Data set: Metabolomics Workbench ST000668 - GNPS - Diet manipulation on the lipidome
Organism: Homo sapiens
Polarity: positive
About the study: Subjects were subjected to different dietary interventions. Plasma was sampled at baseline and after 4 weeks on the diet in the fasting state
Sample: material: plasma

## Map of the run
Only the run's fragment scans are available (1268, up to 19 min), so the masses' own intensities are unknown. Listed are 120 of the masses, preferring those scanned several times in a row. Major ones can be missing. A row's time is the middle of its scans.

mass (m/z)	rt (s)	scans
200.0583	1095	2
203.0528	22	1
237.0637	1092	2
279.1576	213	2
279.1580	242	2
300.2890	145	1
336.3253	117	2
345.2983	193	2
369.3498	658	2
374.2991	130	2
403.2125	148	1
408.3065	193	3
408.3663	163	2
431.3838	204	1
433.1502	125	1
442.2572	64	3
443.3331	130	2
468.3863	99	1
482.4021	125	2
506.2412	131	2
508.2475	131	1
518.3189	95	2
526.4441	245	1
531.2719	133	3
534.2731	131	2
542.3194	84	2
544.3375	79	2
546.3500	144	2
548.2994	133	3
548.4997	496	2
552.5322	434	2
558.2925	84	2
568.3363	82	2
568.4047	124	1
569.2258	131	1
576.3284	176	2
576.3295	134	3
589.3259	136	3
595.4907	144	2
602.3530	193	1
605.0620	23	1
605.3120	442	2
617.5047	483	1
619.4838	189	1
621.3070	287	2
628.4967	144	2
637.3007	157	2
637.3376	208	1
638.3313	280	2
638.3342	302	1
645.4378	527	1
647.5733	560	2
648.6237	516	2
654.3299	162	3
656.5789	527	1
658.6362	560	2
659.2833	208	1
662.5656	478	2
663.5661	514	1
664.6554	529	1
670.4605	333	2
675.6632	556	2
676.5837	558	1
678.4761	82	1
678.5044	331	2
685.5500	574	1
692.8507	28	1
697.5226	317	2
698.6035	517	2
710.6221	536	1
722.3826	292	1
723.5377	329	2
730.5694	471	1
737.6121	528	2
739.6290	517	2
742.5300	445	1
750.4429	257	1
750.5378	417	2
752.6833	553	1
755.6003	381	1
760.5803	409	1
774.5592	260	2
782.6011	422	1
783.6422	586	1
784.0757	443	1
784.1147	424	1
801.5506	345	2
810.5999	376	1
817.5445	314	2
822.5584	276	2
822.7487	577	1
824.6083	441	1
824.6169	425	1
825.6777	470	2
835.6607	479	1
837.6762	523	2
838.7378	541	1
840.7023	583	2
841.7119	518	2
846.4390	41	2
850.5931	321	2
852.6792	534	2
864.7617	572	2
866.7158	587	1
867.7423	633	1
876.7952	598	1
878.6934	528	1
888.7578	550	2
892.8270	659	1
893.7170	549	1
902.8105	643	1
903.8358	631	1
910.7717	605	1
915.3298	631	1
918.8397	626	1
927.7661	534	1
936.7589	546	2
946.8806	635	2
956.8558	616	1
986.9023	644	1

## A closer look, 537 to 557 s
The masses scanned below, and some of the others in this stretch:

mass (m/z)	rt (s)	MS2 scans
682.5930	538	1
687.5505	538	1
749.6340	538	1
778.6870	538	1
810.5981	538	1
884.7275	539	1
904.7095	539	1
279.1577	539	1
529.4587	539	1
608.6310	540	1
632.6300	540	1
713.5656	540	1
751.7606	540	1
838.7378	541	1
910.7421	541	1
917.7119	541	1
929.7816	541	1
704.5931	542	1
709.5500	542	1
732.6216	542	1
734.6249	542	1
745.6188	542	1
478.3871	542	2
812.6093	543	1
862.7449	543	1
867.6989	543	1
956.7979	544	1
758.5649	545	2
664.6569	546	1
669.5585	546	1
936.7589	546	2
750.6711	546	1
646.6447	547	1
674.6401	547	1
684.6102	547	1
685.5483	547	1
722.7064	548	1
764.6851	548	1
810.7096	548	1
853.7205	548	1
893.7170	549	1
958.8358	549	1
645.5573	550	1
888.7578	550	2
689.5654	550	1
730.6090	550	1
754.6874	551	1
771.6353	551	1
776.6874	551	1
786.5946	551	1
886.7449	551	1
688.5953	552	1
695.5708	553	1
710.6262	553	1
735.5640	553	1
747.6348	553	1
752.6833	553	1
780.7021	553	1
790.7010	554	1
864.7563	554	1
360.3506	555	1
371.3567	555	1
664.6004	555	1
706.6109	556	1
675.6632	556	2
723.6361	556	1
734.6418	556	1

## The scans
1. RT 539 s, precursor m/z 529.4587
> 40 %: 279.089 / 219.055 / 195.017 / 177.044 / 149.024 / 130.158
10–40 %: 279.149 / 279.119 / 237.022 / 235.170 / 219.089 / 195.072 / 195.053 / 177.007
Tentative composition C35H61O3+. This scan alone may not settle the call. Some main peaks are unassigned, so the spectrum may be mixed.

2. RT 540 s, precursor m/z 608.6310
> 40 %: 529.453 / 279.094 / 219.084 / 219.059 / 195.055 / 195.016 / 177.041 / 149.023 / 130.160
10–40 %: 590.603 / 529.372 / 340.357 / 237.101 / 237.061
Tentative composition C40H82NO2+. Some main peaks are unassigned, so the spectrum may be mixed.

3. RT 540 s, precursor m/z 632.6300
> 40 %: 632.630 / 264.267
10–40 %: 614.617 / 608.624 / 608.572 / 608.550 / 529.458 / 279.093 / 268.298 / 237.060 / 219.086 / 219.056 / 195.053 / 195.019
Tentative composition C42H82NO2+.

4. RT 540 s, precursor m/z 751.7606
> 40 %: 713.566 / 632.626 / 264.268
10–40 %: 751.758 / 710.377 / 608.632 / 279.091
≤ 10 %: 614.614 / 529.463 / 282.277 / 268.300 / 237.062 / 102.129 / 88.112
Tentative composition C48H99N2O3+. Some main peaks are unassigned, so the spectrum may be mixed.

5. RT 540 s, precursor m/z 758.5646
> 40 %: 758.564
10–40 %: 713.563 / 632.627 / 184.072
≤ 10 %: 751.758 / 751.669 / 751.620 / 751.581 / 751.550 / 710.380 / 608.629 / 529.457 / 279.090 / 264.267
Fragments are those of a phosphatidylcholine. Mass fits PC 34:2, C42H80NO8P, as [M+H]+.
Peak assignments:
- 184.072: C5H15NO4P+
- 264.267: C18H34N+
- 758.564: C42H81NO8P+ precursor

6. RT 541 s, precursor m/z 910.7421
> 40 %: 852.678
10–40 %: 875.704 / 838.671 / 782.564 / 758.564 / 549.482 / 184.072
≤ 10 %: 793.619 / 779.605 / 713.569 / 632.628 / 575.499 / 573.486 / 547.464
Likely formula C57H96O7 ([M+NH4]+, ion C57H100NO7+). This scan alone may not settle the call. (p = 0.88).
Peak assignments:
- 852.678: C54H92O7+•

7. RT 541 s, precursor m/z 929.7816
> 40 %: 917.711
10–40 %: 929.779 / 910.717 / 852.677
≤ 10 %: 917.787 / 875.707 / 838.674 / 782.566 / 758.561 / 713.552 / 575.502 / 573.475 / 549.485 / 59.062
Tentative composition C57H105N2O7+. Another ion of the same compound would help confirm this. Some main peaks are unassigned, so the spectrum may be mixed.

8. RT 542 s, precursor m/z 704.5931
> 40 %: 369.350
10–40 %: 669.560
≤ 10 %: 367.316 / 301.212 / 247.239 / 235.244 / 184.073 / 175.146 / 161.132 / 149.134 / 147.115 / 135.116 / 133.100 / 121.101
Probably CE 20:5;O, C47H74O3, as [M+NH4]+. This scan alone may not settle the call. (p = 0.83).
Peak assignments:
- 121.101: C9H13+
- 133.100: C10H13+
- 135.116: C10H15+
- 161.132: C12H17+
- 369.350: C27H45+
- 669.560: C47H73O2+ (loss of H2O + NH3)

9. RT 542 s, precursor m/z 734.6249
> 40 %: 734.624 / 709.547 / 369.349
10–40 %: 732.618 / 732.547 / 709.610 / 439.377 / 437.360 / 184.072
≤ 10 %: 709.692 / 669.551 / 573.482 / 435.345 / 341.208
Tentative composition C45H84NO6+.

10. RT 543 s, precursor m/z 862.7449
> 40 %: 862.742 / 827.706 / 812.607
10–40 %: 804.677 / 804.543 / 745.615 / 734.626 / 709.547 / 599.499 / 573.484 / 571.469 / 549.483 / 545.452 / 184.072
Ion formula C53H100NO7+; adduct and structure open. This scan alone may not settle the call.

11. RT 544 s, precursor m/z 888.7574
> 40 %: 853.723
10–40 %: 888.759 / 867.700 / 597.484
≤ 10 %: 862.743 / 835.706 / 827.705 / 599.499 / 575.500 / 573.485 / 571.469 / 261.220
Likely formula C55H98O7 ([M+NH4]+, ion C55H102NO7+). (p = 0.96).
Peak assignments:
- 571.469: C37H63O4+
- 573.485: C37H65O4+
- 575.500: C37H67O4+
- 599.499: C39H67O4+
- 853.723: C55H97O6+ (loss of H2O + NH3)
- 888.759: C55H102NO7+ precursor

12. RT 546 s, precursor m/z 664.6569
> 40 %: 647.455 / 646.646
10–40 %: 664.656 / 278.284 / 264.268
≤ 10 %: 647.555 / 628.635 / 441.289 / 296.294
Ion formula C43H86NO3+; adduct and structure open. (p = 0.99).
Peak assignments:
- 264.268: C18H34N+
- 278.284: C19H36N+
- 628.635: C43H82NO+ (loss of 2 H2O)
- 646.646: C43H84NO2+ (loss of H2O)
- 664.656: C43H86NO3+ precursor

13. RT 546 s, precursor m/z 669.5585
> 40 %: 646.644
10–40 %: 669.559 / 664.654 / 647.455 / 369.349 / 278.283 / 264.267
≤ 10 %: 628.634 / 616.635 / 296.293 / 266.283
Tentative composition C47H73O2+. This scan alone may not settle the call. Some main peaks are unassigned, so the spectrum may be mixed.

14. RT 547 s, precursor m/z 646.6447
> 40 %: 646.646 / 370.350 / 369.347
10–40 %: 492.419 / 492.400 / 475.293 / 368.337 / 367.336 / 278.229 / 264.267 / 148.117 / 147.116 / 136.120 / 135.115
Tentative composition C43H84NO2+. Another ion of the same compound would help confirm this. Some main peaks are unassigned, so the spectrum may be mixed.

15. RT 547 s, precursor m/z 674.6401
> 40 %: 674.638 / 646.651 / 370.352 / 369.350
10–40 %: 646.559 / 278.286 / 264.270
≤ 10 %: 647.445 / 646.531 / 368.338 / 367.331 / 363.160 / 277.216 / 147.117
Tentative composition C42H85NNaO3+. This scan alone may not settle the call.

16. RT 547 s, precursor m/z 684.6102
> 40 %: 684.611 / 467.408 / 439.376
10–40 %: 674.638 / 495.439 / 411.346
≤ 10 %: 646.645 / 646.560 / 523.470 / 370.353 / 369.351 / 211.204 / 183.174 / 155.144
Level 3: TG 38:0 | C41H78O6 | [M+NH4]+. Only the total of carbons and double bonds is known.
Peak assignments:
- 369.351: C27H45+
- 411.346: C25H47O4+
- 439.376: C27H51O4+
- 467.408: C29H55O4+
- 495.439: C31H59O4+ (loss of C10H23NO2)
- 523.470: C33H63O4+ (loss of C8H19NO2)
- 684.611: C41H82NO6+ precursor

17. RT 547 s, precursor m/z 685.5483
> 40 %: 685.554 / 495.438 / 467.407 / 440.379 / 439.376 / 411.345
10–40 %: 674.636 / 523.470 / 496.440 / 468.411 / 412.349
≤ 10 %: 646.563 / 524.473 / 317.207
Ion formula C45H74NaO3+; adduct and structure open. Another ion of the same compound would help confirm this. Some main peaks are unassigned, so the spectrum may be mixed.

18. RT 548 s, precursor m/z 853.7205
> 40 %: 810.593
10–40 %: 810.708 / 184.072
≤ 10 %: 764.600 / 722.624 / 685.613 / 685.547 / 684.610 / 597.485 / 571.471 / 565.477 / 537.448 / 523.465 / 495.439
Tentative composition C55H97O6+. This scan alone may not settle the call.

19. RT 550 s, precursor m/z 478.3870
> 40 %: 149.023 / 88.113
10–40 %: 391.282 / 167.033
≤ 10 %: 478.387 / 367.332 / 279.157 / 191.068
Tentative composition C29H52NO4+. The call may need more than this one scan. (p = 0.54).
Peak assignments:
- 149.023: C8H5O3+
- 167.033: C8H7O4+
- 391.282: C24H39O4+ (loss of C5H13N)
- 478.387: C29H52NO4+ precursor

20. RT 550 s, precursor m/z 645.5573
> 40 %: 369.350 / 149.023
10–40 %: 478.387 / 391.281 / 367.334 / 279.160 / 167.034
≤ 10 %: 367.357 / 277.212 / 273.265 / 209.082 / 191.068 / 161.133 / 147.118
Ion formula C45H73O2+; adduct and structure open. Some main peaks are unassigned, so the spectrum may be mixed.

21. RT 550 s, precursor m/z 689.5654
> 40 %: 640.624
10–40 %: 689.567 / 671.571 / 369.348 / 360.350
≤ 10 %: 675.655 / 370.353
Appears at about the same time as scan 16, and the two masses fit one molecule, C41H78O6, as [M+NH4]+ there and [M+Na]+ here. The ion is then C41H78NaO6+.

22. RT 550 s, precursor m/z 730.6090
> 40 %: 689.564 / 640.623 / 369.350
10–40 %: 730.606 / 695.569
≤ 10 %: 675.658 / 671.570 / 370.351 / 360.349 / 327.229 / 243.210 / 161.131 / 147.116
Ion formula C49H80NO3+; adduct and structure open. This scan alone may not settle the call.

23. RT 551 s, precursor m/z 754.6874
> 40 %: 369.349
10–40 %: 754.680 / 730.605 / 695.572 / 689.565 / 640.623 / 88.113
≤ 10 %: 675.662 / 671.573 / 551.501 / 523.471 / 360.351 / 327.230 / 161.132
Tentative composition C46H92NO6+. (p = 0.71).
Peak assignments:
- 369.349: C27H45+
- 523.471: C33H63O4+
- 640.623: C40H82NO4+ (loss of C6H10O2)

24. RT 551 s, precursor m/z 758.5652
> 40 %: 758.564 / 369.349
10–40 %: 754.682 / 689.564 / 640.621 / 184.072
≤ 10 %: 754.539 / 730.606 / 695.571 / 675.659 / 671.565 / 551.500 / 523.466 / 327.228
phosphatidylcholine; PC 34:2; C42H80NO8P; [M+H]+. Sum composition; the individual chains are not resolved.
Peak assignments:
- 184.072: C5H15NO4P+
- 369.349: C27H45+
- 551.500: C35H67O4+
- 758.564: C42H81NO8P+ precursor

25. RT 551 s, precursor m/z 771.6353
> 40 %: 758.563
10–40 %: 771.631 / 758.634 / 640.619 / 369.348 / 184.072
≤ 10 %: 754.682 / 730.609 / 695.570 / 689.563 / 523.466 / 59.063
Tentative composition C44H88N2O6P+. Some main peaks are unassigned, so the spectrum may be mixed.

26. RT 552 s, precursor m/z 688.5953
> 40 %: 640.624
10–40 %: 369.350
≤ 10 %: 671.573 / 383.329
Tentative composition C47H78NO2+. Some main peaks are unassigned, so the spectrum may be mixed.

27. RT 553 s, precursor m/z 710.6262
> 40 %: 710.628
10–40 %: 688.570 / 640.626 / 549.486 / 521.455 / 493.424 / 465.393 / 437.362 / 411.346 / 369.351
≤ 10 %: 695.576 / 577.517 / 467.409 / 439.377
Lipid: TG 40:1 (C43H80O6, [M+NH4]+).
Peak assignments:
- 369.351: C27H45+
- 411.346: C25H47O4+
- 437.362: C27H49O4+
- 439.377: C27H51O4+
- 465.393: C29H53O4+
- 467.409: C29H55O4+
- 493.424: C31H57O4+
- 521.455: C33H61O4+ (loss of C10H23NO2)
- 549.486: C35H65O4+ (loss of C8H19NO2)
- 577.517: C37H69O4+ (loss of C6H15NO2)
- 710.628: C43H84NO6+ precursor

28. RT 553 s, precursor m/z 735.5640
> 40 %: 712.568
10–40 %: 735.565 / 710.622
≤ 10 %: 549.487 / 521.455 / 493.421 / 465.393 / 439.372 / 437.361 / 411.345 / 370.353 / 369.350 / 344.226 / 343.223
Ion formula C49H76NaO3+; adduct and structure open. Another ion of the same compound would help confirm this. Some main peaks are unassigned, so the spectrum may be mixed.

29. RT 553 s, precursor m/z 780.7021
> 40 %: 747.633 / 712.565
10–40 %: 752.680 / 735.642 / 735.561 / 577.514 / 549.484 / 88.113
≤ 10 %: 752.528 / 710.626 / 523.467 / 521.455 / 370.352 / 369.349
Tentative composition C48H94NO6+. Some main peaks are unassigned, so the spectrum may be mixed.

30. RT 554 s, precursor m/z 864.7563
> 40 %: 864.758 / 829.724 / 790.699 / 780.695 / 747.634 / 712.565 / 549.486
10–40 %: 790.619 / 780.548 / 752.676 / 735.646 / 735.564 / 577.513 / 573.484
Tentative composition C53H102NO7+. This scan alone may not settle the call. (p = 0.76).
Peak assignments:
- 549.486: C35H65O4+
- 735.646: C46H87O6+ (loss of C7H15NO)
- 747.634: C46H85NO6+•
- 752.676: C46H90NO6+ (loss of C7H12O)
- 780.695: C52H92O4+•
- 790.699: C50H94O6+•
- 829.724: C53H97O6+ (loss of H2O + NH3)
- 864.758: C53H102NO7+ precursor

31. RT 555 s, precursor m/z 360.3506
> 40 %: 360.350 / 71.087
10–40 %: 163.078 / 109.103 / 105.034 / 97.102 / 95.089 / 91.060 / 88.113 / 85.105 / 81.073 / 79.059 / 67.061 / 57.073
By mass alone: 88.113 C5H14N+. No confident formula. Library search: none.

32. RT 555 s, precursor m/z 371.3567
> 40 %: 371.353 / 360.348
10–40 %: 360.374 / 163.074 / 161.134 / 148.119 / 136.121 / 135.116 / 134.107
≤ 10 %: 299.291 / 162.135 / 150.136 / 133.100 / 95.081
By mass alone: 135.116 C10H15+, 133.100 C10H13+. No confident formula. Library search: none.

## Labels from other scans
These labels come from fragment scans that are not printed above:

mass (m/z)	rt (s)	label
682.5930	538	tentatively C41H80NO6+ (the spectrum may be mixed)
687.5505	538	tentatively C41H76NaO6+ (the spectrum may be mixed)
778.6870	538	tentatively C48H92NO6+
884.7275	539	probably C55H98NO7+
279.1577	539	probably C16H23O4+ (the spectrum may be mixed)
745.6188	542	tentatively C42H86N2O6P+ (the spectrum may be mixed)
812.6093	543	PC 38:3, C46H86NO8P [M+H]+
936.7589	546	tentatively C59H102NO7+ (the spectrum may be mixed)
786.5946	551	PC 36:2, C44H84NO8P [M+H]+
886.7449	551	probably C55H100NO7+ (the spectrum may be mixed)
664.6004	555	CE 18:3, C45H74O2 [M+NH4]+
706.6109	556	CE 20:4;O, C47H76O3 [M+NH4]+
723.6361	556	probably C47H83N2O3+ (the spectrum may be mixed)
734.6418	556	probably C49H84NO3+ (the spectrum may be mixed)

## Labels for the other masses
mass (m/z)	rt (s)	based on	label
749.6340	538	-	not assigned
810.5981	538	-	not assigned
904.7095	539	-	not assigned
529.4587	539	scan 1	tentatively C35H61O3+ (the spectrum may be mixed)
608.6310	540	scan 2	tentatively C40H82NO2+ (the spectrum may be mixed)
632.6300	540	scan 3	tentatively C42H82NO2+
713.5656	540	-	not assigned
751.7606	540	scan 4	tentatively C48H99N2O3+ (the spectrum may be mixed)
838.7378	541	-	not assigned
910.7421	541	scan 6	probably C57H96O7 [M+NH4]+
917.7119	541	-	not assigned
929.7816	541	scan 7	tentatively C57H105N2O7+ (the spectrum may be mixed)
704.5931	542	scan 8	likely CE 20:5;O, C47H74O3 [M+NH4]+
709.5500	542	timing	probably [M+Na]+ of the molecule that gives 704.5931 (likely CE 20:5;O)
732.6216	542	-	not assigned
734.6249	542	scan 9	tentatively C45H84NO6+
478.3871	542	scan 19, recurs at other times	tentatively C29H52NO4+ (perhaps background, or a peak's tail)
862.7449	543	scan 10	probably C53H100NO7+
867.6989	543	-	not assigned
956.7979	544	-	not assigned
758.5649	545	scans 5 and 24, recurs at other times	PC 34:2, C42H80NO8P [M+H]+ (perhaps background, or a peak's tail)
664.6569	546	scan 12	C43H86NO3+
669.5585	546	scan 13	tentatively C47H73O2+ (the spectrum may be mixed)
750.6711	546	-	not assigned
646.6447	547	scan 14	tentatively C43H84NO2+ (the spectrum may be mixed)
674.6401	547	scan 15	tentatively C42H85NNaO3+
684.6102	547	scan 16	TG 38:0, C41H78O6 [M+NH4]+
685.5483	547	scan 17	probably C45H74NaO3+ (the spectrum may be mixed)
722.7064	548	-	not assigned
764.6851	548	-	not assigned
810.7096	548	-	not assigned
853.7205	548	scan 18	tentatively C55H97O6+
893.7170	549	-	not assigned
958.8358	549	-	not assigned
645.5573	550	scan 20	probably C45H73O2+ (the spectrum may be mixed)
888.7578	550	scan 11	probably C55H98O7 [M+NH4]+
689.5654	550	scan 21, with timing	probably [M+Na]+ of the molecule that gives 684.6102 (TG 38:0)
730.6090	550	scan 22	probably C49H80NO3+
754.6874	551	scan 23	tentatively C46H92NO6+
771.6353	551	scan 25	tentatively C44H88N2O6P+ (the spectrum may be mixed)
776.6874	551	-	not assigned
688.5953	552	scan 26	tentatively C47H78NO2+ (the spectrum may be mixed)
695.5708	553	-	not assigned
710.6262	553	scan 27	TG 40:1, C43H80O6 [M+NH4]+
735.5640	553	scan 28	probably C49H76NaO3+ (the spectrum may be mixed)
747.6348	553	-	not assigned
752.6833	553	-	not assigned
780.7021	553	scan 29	tentatively C48H94NO6+ (the spectrum may be mixed)
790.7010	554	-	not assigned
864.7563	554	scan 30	tentatively C53H102NO7+
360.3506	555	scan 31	not assigned
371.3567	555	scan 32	not assigned
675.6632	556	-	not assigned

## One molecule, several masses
- At 542 s, 2 masses probably come from one molecule, likely CE 20:5;O (C47H74O3): 704.5931 [M+NH4]+ and 709.5500 [M+Na]+.
- At 547 s, 2 masses probably come from one molecule, TG 38:0 (C41H78O6): 684.6102 [M+NH4]+ and 689.5654 [M+Na]+.